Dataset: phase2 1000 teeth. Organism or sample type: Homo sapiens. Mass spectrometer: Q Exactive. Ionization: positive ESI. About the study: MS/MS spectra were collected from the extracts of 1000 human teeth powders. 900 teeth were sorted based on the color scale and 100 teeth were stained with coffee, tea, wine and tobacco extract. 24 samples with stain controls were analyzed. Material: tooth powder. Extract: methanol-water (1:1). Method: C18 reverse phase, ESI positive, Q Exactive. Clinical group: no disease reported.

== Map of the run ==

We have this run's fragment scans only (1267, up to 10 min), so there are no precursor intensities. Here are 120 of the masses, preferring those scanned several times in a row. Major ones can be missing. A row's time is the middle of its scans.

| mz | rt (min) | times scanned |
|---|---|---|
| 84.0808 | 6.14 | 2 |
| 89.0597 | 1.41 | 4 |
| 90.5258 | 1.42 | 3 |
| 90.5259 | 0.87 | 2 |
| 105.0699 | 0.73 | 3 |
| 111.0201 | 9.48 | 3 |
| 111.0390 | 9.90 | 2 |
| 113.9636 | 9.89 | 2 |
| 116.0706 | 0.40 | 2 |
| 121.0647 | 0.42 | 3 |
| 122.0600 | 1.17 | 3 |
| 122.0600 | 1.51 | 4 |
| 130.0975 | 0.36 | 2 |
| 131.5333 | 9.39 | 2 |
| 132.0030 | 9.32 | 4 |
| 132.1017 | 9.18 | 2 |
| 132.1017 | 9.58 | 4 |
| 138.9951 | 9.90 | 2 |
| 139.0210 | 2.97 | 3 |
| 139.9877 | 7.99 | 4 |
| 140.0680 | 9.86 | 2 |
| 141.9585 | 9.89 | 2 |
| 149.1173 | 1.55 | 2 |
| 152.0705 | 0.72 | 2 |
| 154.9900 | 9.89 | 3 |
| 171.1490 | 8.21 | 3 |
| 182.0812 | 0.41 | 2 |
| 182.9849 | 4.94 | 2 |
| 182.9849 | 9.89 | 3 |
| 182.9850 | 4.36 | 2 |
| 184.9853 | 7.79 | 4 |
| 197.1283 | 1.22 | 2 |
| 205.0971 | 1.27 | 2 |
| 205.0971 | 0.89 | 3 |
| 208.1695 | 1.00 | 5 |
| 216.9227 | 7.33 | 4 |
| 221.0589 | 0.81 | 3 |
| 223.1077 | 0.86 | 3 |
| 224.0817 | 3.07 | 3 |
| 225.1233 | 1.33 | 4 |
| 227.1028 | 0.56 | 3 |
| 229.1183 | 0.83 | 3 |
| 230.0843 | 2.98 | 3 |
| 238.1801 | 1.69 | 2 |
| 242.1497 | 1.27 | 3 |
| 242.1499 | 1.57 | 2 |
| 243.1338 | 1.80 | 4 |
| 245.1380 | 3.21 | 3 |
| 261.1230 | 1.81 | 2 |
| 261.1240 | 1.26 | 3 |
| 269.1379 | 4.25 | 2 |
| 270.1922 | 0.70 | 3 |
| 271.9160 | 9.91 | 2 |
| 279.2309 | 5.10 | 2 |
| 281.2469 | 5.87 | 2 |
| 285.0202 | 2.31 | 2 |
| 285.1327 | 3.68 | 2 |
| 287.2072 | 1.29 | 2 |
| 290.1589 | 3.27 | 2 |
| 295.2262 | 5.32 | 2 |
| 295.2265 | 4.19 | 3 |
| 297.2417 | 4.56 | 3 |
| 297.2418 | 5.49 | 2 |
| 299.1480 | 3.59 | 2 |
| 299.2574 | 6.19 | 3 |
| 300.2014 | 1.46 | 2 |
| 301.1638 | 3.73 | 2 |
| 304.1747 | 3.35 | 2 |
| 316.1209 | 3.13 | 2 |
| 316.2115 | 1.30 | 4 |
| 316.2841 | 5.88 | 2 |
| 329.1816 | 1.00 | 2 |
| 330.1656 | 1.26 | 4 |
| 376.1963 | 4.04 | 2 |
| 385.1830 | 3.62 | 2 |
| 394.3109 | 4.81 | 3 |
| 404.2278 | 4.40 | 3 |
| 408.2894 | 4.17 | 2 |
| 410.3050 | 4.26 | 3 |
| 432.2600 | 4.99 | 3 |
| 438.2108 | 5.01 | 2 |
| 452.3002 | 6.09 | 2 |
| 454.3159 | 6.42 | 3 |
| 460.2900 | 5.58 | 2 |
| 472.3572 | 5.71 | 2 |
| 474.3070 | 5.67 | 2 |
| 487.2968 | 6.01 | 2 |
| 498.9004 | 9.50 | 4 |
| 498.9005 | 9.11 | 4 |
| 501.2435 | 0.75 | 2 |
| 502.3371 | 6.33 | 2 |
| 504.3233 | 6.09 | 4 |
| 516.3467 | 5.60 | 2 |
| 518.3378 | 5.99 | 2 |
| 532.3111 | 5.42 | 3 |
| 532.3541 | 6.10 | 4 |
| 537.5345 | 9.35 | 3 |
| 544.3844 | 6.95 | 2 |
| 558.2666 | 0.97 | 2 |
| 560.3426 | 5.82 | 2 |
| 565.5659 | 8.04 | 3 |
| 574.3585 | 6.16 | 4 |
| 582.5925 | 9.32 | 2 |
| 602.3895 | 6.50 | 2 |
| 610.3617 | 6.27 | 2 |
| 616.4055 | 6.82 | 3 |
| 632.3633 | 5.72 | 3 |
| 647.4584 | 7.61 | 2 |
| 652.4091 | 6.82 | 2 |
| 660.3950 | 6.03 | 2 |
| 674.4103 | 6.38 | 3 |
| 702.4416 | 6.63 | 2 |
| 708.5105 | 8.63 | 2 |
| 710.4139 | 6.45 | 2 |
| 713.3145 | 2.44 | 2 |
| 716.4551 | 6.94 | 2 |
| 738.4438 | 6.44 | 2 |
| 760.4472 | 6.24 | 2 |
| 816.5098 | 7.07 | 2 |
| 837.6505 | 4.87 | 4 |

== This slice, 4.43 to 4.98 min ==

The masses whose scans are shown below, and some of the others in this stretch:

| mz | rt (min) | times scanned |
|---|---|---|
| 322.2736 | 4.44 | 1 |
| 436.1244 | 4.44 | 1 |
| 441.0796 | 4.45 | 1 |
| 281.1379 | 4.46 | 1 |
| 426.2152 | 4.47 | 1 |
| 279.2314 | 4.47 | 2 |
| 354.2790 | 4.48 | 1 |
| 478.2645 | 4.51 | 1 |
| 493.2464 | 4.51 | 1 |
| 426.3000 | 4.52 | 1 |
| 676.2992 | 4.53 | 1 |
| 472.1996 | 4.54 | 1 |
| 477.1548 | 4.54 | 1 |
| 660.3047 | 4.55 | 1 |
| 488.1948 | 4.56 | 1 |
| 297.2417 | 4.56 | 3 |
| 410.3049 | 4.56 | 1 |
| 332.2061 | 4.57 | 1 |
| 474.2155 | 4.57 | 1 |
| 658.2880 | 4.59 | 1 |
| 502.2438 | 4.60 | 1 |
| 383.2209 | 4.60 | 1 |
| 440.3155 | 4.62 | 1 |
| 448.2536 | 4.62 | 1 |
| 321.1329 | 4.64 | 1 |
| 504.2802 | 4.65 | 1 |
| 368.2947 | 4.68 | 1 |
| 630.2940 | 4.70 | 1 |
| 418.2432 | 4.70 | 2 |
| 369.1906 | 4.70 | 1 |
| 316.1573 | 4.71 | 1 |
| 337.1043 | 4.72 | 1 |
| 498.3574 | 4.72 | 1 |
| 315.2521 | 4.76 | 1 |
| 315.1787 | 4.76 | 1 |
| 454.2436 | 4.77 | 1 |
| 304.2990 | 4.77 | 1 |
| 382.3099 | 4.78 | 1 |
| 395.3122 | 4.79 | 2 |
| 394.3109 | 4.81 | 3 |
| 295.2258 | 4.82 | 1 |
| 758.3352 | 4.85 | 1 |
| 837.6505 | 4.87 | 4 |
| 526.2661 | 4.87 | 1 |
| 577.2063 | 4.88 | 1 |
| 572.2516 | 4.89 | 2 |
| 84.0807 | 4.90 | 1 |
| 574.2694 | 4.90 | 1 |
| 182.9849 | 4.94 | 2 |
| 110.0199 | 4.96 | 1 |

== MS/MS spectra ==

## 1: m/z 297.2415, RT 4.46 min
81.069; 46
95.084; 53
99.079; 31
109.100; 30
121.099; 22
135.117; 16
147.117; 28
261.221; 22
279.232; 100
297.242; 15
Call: Ion formula C18H33O3+; adduct and structure open. This scan alone may not settle the call.

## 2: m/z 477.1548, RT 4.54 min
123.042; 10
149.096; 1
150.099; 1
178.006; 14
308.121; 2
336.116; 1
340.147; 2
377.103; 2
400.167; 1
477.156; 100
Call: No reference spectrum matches. No formula scored well. By mass alone: 149.096 C10H13O+.

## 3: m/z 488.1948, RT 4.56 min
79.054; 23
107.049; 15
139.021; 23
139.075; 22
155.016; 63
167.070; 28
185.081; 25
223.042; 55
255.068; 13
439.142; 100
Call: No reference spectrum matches. Formula candidates: C22H34NO9S+, score 0.75. Assuming C22H34NO9S+: fragments: 439.142 C21H27O8S+, 255.068 C12H15O4S+, 223.042 C11H11O3S+, 185.081 C9H13O4+, 167.070 C9H11O3+, 155.016 C7H7O2S+, 139.075 C8H11O2+, 139.021 C7H7OS+, 107.049 C7H7O+, 79.054 C6H7+.

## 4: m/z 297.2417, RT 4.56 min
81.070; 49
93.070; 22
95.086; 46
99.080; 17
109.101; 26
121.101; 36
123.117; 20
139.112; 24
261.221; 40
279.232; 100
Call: Ion formula C18H33O3+; adduct and structure open. Confidence 1.00.
Peaks:
- 279.232 C18H31O2+ (loss of H2O)
- 261.221 C18H29O+ (loss of 2 H2O)
- 139.112 C9H15O+
- 123.117 C9H15+
- 121.101 C9H13+
- 109.101 C8H13+
- 99.080 C6H11O+
- 95.086 C7H11+
- 93.070 C7H9+
- 81.070 C6H9+

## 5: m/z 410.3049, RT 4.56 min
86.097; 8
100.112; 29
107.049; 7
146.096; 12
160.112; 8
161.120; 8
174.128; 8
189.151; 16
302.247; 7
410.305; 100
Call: Ion formula C27H40NO2+; adduct and structure open. Confidence 0.98.
Peaks:
- 410.305 precursor
- 302.247 C20H32NO+
- 189.151 C13H19N+•
- 174.128 C12H16N+
- 161.120 C11H15N+•
- 160.112 C11H14N+
- 146.096 C10H12N+
- 107.049 C7H7O+
- 100.112 C6H14N+
- 86.097 C5H12N+

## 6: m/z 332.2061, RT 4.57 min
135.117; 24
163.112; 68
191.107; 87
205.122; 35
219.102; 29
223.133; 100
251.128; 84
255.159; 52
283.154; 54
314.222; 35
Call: Likely formula C16H26O6 ([M+NH4]+, ion C16H30NO6+). Confidence 0.98.
Peaks:
- 283.154 C15H23O5+
- 255.159 C14H23O4+ (loss of C2H7NO2)
- 251.128 C14H19O4+
- 223.133 C13H19O3+
- 219.102 C13H15O3+
- 205.122 C13H17O2+
- 163.112 C11H15O+
- 135.117 C10H15+

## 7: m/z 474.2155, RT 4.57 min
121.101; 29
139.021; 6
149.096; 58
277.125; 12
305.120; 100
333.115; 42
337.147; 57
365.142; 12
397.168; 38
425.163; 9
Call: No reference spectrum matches. No formula scored well. By mass alone: 149.096 C10H13O+, 121.101 C9H13+.

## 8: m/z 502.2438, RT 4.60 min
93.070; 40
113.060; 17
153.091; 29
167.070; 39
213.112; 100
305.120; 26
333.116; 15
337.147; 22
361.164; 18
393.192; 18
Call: Tentative composition C27H36NO8+. This scan alone may not settle the call. Confidence 0.84.
Peaks:
- 393.192 C21H29O7+
- 361.164 C20H25O6+
- 337.147 C24H19NO+•
- 213.112 C11H17O4+
- 167.070 C9H11O3+
- 153.091 C9H13O2+
- 113.060 C6H9O2+
- 93.070 C7H9+

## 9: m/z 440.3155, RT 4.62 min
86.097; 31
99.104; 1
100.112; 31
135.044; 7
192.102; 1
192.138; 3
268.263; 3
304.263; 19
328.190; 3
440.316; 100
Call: Ion formula C28H42NO3+; adduct and structure open. Confidence 0.97.
Peaks:
- 440.316 precursor
- 328.190 C20H26NO3+
- 304.263 C20H34NO+
- 268.263 C17H34NO+
- 192.138 C12H18NO+
- 135.044 C8H7O2+
- 100.112 C6H14N+
- 86.097 C5H12N+

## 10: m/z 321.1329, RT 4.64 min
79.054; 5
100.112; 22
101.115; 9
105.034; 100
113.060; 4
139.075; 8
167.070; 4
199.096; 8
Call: Tentative composition C17H21O6+. Confidence 0.61.
Peaks:
- 199.096 C10H15O4+
- 139.075 C8H11O2+
- 105.034 C7H5O+
- 79.054 C6H7+

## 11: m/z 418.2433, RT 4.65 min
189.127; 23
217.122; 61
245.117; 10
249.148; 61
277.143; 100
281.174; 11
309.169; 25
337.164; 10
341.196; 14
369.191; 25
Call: Likely formula C20H32O8 ([M+NH4]+, ion C20H36NO8+). Some main peaks are unassigned, so the spectrum may be mixed.

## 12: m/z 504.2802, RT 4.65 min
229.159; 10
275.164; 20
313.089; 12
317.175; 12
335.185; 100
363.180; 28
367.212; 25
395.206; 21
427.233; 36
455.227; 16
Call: Tentative composition C24H42NO10+. This scan alone may not settle the call. Some main peaks are unassigned, so the spectrum may be mixed.

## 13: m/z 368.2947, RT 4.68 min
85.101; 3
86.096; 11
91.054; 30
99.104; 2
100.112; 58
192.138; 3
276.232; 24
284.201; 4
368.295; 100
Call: Likely formula C25H38NO ([M]+, ion C25H38NO+). Confidence 0.93.
Peaks:
- 368.295 precursor
- 284.201 C19H26NO+ (loss of C6H12)
- 276.232 C18H30NO+ (loss of C7H8)
- 192.138 C12H18NO+
- 100.112 C6H14N+
- 91.054 C7H7+
- 86.096 C5H12N+
- 85.101 C6H13+
Ranked candidates for C25H38NO [M]+:
- 19% CC[N+](CC)(CCOc1ccc(C(C)(C)C(C)C)cc1)Cc1ccccc1 (in silico)
- 81% none of these

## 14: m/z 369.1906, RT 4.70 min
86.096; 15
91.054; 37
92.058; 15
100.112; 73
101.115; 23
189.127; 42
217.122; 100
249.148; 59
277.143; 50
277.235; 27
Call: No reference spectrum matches. No formula scored well. Mass differences fit C6H12O6 to 189.127. By mass alone: 100.112 C6H14N+, 91.054 C7H7+, 86.096 C5H12N+.

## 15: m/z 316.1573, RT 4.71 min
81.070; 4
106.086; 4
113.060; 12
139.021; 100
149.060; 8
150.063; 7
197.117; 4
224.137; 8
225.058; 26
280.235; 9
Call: Tentative composition C15H26NO4S+. Confidence 0.80.
Peaks:
- 149.060 C9H9O2+
- 139.021 C7H7OS+
- 113.060 C6H9O2+
- 106.086 C4H12NO2+

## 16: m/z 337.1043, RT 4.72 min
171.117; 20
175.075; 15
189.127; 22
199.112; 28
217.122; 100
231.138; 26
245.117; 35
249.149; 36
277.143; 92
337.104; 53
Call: Tentative composition C15H22KO6+. Confidence 0.57.
Peaks:
- 337.104 precursor
- 245.117 C15H17O3+
- 217.122 C14H17O2+
- 199.112 C14H15O+
- 189.127 C13H17O+
- 175.075 C11H11O2+
- 171.117 C13H15+

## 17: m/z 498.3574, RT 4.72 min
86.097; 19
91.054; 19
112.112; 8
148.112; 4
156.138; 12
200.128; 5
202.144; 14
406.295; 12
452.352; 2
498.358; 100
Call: Tentative composition C31H48NO4+. Confidence 0.85.
Peaks:
- 498.358 precursor
- 452.352 C30H46NO2+ (loss of CH2O2)
- 406.295 C24H40NO4+ (loss of C7H8)
- 202.144 C10H20NO3+
- 200.128 C10H18NO3+
- 156.138 C9H18NO+
- 148.112 C10H14N+
- 112.112 C7H14N+
- 91.054 C7H7+
- 86.097 C5H12N+

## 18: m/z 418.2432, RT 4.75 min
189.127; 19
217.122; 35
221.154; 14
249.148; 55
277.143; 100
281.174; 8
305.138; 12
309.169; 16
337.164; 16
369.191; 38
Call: Likely formula C20H32O8 ([M+NH4]+, ion C20H36NO8+). Some main peaks are unassigned, so the spectrum may be mixed.

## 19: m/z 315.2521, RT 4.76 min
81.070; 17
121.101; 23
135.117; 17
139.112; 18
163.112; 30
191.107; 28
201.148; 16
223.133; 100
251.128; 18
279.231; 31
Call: Likely formula C18H34O4 ([M+H]+, ion C18H35O4+). Some main peaks are unassigned, so the spectrum may be mixed.

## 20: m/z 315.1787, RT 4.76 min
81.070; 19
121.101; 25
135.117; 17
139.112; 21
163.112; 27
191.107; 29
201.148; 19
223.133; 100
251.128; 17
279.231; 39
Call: Likely formula C16H26O6 ([M+H]+, ion C16H27O6+). This scan alone may not settle the call. Confidence 0.79.
Peaks:
- 251.128 C14H19O4+
- 223.133 C13H19O3+ (loss of C3H8O3)
- 201.148 C11H21O3+
- 163.112 C11H15O+
- 139.112 C9H15O+
- 135.117 C10H15+
- 121.101 C9H13+
- 81.070 C6H9+

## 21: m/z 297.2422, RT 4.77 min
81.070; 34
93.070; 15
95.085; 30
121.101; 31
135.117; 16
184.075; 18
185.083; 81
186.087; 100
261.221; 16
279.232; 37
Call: Tentative composition C18H33O3+. Confidence 0.88.
Peaks:
- 279.232 C18H31O2+ (loss of H2O)
- 261.221 C18H29O+ (loss of 2 H2O)
- 135.117 C10H15+
- 121.101 C9H13+
- 95.085 C7H11+
- 93.070 C7H9+
- 81.070 C6H9+

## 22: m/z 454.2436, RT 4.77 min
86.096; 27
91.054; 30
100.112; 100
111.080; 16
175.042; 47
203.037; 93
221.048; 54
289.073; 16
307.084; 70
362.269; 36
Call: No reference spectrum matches. No formula scored well. By mass alone: 111.080 C7H11O+, 100.112 C6H14N+, 91.054 C7H7+, 86.096 C5H12N+.

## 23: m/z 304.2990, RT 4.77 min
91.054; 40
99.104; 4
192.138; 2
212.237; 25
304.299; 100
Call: Ion formula C21H38N+; adduct and structure open. Confidence 1.00.
Peaks:
- 304.299 precursor
- 212.237 C14H30N+ (loss of C7H8)
- 91.054 C7H7+

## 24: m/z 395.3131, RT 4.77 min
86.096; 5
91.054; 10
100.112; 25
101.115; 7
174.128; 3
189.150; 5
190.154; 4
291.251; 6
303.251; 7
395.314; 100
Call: Ion formula C27H40NO+; adduct and structure open. What was isolated is the M+1 isotope of that ion. Confidence 0.92.

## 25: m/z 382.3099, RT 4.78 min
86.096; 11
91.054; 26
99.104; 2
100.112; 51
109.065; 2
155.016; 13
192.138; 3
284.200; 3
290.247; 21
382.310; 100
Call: Likely formula C26H40NO ([M]+, ion C26H40NO+). Confidence 0.94.
Peaks:
- 382.310 precursor
- 290.247 C19H32NO+ (loss of C7H8)
- 284.200 C19H26NO+ (loss of C7H14)
- 192.138 C12H18NO+
- 100.112 C6H14N+
- 91.054 C7H7+
- 86.096 C5H12N+

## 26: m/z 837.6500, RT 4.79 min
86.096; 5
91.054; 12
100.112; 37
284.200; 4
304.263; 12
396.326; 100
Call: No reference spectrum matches. No formula scored well. By mass alone: 100.112 C6H14N+, 91.054 C7H7+.

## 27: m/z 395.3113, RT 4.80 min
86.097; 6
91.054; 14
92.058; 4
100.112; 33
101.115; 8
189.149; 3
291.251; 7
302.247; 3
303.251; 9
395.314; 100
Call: Tentative composition C27H40NO+. What was isolated is the M+1 isotope of that ion. Confidence 0.50.

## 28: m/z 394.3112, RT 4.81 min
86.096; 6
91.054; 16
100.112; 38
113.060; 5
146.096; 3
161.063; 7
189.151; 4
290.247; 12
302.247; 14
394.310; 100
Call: Likely formula C27H40NO ([M]+, ion C27H40NO+). Confidence 0.70.
Peaks:
- 394.310 precursor
- 302.247 C20H32NO+ (loss of C7H8)
- 290.247 C19H32NO+
- 146.096 C10H12N+
- 100.112 C6H14N+
- 91.054 C7H7+
- 86.096 C5H12N+

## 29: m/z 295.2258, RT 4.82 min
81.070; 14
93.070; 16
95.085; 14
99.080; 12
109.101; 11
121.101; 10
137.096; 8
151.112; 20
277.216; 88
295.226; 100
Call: Likely formula C18H30O3 ([M+H]+, ion C18H31O3+). Confidence 0.89.
Peaks:
- 295.226 precursor
- 277.216 C18H29O2+ (loss of H2O)
- 151.112 C10H15O+
- 137.096 C9H13O+
- 121.101 C9H13+
- 109.101 C8H13+
- 99.080 C6H11O+
- 95.085 C7H11+
- 93.070 C7H9+
- 81.070 C6H9+

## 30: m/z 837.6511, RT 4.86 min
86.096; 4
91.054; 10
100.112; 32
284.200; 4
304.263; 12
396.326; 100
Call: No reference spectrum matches. No formula scored well. By mass alone: 100.112 C6H14N+, 91.054 C7H7+.

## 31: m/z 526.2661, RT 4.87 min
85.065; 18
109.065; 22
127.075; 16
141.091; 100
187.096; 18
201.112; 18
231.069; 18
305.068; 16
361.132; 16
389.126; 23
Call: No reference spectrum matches. No formula scored well. By mass alone: 141.091 C8H13O2+, 127.075 C7H11O2+, 109.065 C7H9O+, 85.065 C5H9O+.

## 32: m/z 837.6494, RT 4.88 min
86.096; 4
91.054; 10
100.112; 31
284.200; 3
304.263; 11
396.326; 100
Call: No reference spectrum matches. No formula scored well. By mass alone: 100.112 C6H14N+, 91.054 C7H7+.

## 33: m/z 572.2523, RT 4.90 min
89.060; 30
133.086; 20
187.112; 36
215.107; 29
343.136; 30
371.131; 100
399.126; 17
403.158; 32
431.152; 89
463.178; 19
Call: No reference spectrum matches. No formula scored well. By mass alone: 133.086 C6H13O3+, 89.060 C4H9O2+.

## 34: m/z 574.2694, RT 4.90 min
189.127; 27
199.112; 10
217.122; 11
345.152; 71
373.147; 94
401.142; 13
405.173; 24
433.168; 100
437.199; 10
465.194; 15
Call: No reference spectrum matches. Formula candidates: C36H36N3O4+, score 0.11.

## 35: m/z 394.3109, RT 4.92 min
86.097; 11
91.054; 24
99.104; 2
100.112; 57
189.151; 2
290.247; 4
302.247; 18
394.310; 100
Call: Likely formula C27H40NO ([M]+, ion C27H40NO+). Confidence 0.71.
Peaks:
- 394.310 precursor
- 302.247 C20H32NO+ (loss of C7H8)
- 290.247 C19H32NO+
- 100.112 C6H14N+
- 91.054 C7H7+
- 86.097 C5H12N+

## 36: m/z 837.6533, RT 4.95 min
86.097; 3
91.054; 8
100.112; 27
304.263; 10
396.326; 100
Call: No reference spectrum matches. No formula scored well. By mass alone: 100.112 C6H14N+, 91.054 C7H7+.

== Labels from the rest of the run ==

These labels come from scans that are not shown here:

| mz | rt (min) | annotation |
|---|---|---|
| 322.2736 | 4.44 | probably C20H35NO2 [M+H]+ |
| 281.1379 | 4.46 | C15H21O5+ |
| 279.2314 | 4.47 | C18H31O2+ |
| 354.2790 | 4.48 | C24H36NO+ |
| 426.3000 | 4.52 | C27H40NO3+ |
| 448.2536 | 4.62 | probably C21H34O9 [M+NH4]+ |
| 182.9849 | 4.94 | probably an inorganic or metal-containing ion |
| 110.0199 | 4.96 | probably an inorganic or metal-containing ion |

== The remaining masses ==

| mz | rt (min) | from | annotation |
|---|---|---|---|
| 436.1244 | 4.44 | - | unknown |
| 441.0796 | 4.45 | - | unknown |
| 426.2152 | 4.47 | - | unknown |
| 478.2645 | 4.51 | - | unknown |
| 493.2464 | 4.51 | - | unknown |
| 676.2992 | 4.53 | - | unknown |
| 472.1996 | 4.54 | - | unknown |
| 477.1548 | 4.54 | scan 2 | unknown |
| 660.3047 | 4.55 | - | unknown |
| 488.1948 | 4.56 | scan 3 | unknown |
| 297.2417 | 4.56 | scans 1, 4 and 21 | probably C18H33O3+ |
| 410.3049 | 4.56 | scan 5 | C27H40NO2+ |
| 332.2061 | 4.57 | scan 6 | probably C16H26O6 [M+NH4]+ |
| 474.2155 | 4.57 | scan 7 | unknown |
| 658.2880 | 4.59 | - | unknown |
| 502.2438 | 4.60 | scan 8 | tentatively C27H36NO8+ |
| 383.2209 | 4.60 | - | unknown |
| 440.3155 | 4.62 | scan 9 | C28H42NO3+ |
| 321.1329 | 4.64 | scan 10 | tentatively C17H21O6+ |
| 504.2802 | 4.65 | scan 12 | tentatively C24H42NO10+ (the spectrum may be mixed) |
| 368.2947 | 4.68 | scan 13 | probably C25H38NO [M]+ |
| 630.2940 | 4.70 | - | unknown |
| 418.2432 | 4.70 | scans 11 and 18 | probably C20H32O8 [M+NH4]+ (the spectrum may be mixed) |
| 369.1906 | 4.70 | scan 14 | unknown |
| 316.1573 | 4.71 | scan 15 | tentatively C15H26NO4S+ |
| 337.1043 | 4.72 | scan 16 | tentatively C15H22KO6+ |
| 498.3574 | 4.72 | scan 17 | tentatively C31H48NO4+ |
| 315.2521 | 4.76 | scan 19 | probably C18H34O4 [M+H]+ (the spectrum may be mixed) |
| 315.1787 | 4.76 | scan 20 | probably C16H26O6 [M+H]+ |
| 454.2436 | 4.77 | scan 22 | unknown |
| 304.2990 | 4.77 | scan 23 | C21H38N+ |
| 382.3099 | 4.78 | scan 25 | probably C26H40NO [M]+ |
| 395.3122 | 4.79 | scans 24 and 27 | perhaps an isotope peak of C27H40NO+ |
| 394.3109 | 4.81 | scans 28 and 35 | probably C27H40NO [M]+ |
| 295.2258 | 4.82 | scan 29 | probably C18H30O3 [M+H]+ |
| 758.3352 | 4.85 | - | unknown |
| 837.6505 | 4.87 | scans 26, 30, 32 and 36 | unknown |
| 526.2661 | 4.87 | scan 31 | unknown |
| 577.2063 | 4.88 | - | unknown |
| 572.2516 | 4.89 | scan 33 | unknown |
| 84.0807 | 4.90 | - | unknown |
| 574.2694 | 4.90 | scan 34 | unknown |